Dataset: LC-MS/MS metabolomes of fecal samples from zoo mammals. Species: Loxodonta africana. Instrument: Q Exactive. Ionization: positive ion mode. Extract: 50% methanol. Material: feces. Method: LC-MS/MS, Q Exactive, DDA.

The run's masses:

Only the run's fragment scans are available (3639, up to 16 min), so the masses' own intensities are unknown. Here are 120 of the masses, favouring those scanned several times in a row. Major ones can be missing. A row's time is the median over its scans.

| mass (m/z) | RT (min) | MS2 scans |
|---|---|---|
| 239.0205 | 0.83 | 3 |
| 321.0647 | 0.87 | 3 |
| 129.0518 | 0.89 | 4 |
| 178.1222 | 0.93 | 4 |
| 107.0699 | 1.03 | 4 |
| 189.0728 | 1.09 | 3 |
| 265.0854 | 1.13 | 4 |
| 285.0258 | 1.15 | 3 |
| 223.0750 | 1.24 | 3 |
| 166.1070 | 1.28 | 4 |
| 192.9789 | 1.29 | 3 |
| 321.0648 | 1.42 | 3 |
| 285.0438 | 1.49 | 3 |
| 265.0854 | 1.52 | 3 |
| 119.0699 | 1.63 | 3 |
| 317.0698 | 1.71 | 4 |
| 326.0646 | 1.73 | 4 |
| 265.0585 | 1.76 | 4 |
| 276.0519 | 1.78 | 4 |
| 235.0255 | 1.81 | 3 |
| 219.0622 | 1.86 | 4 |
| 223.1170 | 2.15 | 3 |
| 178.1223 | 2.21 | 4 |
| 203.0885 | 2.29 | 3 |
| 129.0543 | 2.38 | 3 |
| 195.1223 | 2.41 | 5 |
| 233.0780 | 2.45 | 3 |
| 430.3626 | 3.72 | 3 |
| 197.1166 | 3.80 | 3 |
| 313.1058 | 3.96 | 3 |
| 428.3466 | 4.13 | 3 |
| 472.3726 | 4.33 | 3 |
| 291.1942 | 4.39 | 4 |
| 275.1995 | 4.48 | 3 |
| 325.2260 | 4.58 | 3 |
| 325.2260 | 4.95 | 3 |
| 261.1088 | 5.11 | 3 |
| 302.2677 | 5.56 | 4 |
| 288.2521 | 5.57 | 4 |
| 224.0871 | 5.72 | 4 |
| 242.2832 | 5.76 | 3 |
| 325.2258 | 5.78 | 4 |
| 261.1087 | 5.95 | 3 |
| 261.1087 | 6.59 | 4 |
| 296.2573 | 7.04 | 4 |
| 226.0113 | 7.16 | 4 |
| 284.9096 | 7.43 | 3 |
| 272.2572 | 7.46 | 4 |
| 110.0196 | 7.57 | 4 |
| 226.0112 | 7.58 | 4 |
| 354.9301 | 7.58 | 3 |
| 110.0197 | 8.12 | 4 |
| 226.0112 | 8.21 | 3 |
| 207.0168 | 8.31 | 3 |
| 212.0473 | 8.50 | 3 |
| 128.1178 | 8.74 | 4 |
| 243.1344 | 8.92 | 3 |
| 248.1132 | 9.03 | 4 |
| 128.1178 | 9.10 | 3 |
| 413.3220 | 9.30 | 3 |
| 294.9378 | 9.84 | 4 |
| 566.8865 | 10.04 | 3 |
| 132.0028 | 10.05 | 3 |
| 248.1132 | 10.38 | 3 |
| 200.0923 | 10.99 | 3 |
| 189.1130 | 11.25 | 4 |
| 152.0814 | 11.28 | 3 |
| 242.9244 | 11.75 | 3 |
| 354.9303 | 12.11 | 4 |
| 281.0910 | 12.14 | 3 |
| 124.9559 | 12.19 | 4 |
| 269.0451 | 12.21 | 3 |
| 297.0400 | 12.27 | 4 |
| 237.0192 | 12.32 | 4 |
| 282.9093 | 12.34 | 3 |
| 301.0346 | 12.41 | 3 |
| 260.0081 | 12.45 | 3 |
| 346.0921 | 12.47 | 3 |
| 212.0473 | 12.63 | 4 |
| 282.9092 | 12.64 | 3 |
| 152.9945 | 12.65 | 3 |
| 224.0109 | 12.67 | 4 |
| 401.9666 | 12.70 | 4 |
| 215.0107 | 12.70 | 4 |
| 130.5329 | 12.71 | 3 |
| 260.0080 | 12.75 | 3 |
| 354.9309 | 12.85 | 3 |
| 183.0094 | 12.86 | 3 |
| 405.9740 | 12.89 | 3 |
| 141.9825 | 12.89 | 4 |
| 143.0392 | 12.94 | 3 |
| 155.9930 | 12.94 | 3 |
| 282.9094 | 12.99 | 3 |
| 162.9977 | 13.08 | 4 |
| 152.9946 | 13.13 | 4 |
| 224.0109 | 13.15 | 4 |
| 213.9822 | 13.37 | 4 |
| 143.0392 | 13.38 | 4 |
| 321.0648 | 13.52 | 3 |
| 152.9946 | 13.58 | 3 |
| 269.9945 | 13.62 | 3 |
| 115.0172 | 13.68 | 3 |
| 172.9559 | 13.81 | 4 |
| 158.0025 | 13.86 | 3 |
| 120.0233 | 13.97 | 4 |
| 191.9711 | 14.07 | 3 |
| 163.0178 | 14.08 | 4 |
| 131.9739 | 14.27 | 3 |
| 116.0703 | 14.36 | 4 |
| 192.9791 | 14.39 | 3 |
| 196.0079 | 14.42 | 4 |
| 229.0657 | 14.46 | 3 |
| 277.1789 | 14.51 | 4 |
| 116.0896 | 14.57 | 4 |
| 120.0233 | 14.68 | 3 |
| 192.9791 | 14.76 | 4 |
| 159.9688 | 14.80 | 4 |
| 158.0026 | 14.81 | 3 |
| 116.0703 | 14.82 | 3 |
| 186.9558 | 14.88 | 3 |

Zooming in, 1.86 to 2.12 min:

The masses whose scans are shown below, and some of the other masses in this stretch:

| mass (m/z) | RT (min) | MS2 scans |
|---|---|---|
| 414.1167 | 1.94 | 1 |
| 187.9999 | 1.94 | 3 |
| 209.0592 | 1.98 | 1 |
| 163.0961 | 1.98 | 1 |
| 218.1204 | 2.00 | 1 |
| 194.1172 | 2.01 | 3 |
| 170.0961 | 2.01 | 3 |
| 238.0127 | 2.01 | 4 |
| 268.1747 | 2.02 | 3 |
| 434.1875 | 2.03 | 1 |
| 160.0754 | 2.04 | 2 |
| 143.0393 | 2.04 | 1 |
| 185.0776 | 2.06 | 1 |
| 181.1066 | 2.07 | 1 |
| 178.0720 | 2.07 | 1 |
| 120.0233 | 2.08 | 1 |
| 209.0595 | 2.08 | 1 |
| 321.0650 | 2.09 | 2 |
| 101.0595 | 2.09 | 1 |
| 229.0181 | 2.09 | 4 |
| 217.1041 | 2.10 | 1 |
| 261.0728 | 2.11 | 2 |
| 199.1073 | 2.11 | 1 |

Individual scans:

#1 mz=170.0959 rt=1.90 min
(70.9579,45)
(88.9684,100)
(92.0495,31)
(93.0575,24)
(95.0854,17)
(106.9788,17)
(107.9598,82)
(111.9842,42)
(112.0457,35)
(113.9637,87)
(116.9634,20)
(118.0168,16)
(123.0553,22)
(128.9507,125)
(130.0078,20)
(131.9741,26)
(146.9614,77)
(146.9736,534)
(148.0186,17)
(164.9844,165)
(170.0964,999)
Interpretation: Reads as inorganic or metal-containing ion. Confidence 0.80.

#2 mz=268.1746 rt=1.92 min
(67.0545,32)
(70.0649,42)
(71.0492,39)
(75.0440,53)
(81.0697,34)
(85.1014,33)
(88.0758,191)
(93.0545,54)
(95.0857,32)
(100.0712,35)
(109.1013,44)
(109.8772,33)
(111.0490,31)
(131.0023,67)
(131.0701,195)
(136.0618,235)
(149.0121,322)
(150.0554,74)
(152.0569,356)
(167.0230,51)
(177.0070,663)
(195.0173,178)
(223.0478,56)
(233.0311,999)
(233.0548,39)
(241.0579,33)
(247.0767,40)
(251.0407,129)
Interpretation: Tentative composition C11H26NO6+. The call may need more than this one scan. Some main peaks are unassigned, so the spectrum may be mixed.

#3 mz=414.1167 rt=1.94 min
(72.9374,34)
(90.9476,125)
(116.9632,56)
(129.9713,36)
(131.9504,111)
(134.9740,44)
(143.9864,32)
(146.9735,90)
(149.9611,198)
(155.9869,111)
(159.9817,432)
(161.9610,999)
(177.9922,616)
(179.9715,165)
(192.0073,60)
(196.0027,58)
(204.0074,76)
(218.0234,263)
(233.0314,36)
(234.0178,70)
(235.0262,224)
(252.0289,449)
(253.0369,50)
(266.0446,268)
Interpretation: Reads as iron adduct ion (FeC14H30O10+). Confidence 0.86.

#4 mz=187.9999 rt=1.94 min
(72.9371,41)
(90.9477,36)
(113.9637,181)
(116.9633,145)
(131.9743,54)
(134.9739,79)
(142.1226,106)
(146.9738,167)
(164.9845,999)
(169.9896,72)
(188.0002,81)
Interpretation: Reads as inorganic or metal-containing ion. Confidence 0.80.

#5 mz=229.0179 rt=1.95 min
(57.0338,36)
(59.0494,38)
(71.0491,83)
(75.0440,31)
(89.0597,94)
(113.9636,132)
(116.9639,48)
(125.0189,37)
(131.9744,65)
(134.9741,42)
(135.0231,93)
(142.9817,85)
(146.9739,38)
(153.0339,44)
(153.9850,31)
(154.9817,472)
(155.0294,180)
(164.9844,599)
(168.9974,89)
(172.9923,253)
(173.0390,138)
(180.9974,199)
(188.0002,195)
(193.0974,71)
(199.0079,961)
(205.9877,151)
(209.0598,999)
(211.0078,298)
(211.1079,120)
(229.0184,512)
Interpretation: Mass differences fit H2O to 211.0078, CH2O to 199.0079. Low-mass fragments fit 71.0491 C4H7O+. No confident formula. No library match.

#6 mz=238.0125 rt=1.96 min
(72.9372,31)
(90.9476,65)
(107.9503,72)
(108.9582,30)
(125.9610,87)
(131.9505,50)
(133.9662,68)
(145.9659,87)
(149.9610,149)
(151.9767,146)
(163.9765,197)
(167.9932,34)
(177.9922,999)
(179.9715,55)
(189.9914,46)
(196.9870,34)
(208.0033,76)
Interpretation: Reads as inorganic or metal-containing ion. Confidence 0.80.

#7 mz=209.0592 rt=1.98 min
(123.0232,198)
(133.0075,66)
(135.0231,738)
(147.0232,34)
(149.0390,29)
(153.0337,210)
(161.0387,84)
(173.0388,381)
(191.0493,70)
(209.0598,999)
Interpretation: Formula only (level 4): ion C14H9O2+; adduct uncertain.

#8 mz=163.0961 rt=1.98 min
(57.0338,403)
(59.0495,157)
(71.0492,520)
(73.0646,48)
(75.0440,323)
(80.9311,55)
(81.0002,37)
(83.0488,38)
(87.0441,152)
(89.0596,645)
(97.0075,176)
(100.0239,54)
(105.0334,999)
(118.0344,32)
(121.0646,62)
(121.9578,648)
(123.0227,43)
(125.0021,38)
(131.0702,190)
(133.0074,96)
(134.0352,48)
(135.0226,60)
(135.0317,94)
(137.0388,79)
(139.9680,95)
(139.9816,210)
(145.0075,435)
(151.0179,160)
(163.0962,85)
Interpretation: Tentative composition C7H15O4+.

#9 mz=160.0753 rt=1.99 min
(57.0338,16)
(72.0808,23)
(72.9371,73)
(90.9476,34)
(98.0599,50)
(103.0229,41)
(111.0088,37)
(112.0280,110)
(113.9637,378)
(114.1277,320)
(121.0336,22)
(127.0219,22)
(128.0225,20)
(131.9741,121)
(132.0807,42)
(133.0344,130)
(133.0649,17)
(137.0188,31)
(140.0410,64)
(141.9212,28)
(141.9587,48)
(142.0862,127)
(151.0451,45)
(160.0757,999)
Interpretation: Tentative composition C10H10NO+. This scan alone may not settle the call.

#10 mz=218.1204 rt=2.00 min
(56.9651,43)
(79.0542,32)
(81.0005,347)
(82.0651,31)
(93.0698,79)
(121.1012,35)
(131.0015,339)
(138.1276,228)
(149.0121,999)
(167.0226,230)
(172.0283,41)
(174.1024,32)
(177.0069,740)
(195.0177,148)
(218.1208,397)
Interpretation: Tentative composition C10H20NO2S+. Some main peaks are unassigned, so the spectrum may be mixed.

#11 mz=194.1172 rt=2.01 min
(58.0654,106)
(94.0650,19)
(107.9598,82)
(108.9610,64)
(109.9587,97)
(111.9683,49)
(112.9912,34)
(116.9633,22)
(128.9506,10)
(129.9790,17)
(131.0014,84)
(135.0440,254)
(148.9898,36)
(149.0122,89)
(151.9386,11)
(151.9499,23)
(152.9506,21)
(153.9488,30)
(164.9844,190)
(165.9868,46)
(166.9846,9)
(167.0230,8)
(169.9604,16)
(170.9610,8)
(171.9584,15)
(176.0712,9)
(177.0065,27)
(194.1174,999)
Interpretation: Tentative composition C11H16NO2+.

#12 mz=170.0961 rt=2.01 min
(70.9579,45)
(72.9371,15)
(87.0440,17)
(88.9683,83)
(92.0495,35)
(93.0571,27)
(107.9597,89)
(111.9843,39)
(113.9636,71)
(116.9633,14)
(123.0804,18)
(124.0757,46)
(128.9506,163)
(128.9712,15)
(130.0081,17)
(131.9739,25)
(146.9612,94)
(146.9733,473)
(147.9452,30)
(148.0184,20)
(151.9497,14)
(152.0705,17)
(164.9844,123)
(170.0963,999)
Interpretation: Tentative composition C12H12N+.

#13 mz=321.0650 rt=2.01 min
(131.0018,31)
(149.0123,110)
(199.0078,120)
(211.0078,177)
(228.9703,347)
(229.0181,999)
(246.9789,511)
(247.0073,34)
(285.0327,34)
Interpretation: Reads as iron adduct ion (FeC15H18N2ONa+). This scan alone may not settle the call. Confidence 0.71.

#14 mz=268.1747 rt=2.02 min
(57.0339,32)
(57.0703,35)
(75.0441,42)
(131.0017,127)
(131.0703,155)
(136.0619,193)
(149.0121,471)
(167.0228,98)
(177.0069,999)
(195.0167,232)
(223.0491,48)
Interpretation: No confident formula. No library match.

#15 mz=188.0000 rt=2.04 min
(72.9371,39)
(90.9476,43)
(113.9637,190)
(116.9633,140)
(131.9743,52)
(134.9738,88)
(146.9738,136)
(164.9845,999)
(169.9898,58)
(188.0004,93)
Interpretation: Reads as inorganic or metal-containing ion. Confidence 0.80.

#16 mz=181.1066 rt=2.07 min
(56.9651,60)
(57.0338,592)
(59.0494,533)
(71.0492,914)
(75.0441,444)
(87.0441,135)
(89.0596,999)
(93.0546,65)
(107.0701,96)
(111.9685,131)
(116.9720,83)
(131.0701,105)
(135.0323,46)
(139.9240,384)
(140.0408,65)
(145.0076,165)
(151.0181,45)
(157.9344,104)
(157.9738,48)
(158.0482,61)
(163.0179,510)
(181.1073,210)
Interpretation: Ion C7H17O5+, likely [M+H]+ of C7H16O5; structure open. Confidence 0.99.
Peaks: 181.1073 = C7H17O5+ precursor | 131.0701 = C6H11O3+ | 107.0701 = C4H11O3+ | 93.0546 = C3H9O3+ | 89.0596 = C4H9O2+ | 87.0441 = C4H7O2+ | 75.0441 = C3H7O2+ | 71.0492 = C4H7O+ | 59.0494 = C3H7O+ | 57.0338 = C3H5O+
Ranked candidates for C7H16O5 [M+H]+: 3-(2-hydroxy-3-methoxypropoxy)propane-1,2-diol, COCC(O)COCC(O)CO: 0.16 | 3-[(2S)-3-hydroxy-2-methoxypropoxy]propane-1,2-diol, COC(CO)COCC(O)CO: 0.12 | COCC(CO)OC(CO)CO (in silico): 0.05 | 2-(2-hydroxy-3-methoxypropoxy)propane-1,3-diol, COCC(O)COC(CO)CO: 0.04 | something else: 0.63

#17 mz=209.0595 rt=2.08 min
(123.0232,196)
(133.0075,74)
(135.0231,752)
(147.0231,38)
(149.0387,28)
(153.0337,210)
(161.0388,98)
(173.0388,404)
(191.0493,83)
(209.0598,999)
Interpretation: Mass differences fit H2O to 191.0493, 2 H2O to 173.0388. No confident formula. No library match.

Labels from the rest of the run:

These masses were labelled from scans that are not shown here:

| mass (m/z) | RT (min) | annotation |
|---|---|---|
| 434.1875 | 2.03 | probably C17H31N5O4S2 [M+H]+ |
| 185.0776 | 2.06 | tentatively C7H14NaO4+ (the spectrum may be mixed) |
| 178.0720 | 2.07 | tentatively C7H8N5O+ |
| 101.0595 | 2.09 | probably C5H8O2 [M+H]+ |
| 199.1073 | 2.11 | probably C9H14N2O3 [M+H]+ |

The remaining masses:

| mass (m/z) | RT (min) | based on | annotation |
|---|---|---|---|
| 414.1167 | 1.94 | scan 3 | probably an iron adduct ion |
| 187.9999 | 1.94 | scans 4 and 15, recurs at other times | probably an inorganic or metal-containing ion (perhaps background, or a peak's tail) |
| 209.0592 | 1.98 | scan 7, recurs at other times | C14H9O2+ (perhaps background, or a peak's tail) |
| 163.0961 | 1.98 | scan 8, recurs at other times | tentatively C7H15O4+ (perhaps background, or a peak's tail) |
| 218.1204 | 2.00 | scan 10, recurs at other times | tentatively C10H20NO2S+ (the spectrum may be mixed) (perhaps background, or a peak's tail) |
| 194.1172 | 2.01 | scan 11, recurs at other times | tentatively C11H16NO2+ (perhaps background, or a peak's tail) |
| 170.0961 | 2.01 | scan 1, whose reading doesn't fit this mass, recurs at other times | unlabelled (perhaps background, or a peak's tail) |
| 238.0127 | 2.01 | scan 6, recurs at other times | probably an inorganic or metal-containing ion (perhaps background, or a peak's tail) |
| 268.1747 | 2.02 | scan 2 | tentatively C11H26NO6+ (the spectrum may be mixed) |
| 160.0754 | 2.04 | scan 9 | tentatively C10H10NO+ |
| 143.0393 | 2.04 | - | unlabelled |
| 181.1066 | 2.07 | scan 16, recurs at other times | probably C7H16O5 [M+H]+ (perhaps background, or a peak's tail) |
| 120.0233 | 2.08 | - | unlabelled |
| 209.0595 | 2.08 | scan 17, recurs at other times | unlabelled (perhaps background, or a peak's tail) |
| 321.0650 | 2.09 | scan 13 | probably an iron adduct ion |
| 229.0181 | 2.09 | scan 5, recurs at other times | unlabelled (perhaps background, or a peak's tail) |
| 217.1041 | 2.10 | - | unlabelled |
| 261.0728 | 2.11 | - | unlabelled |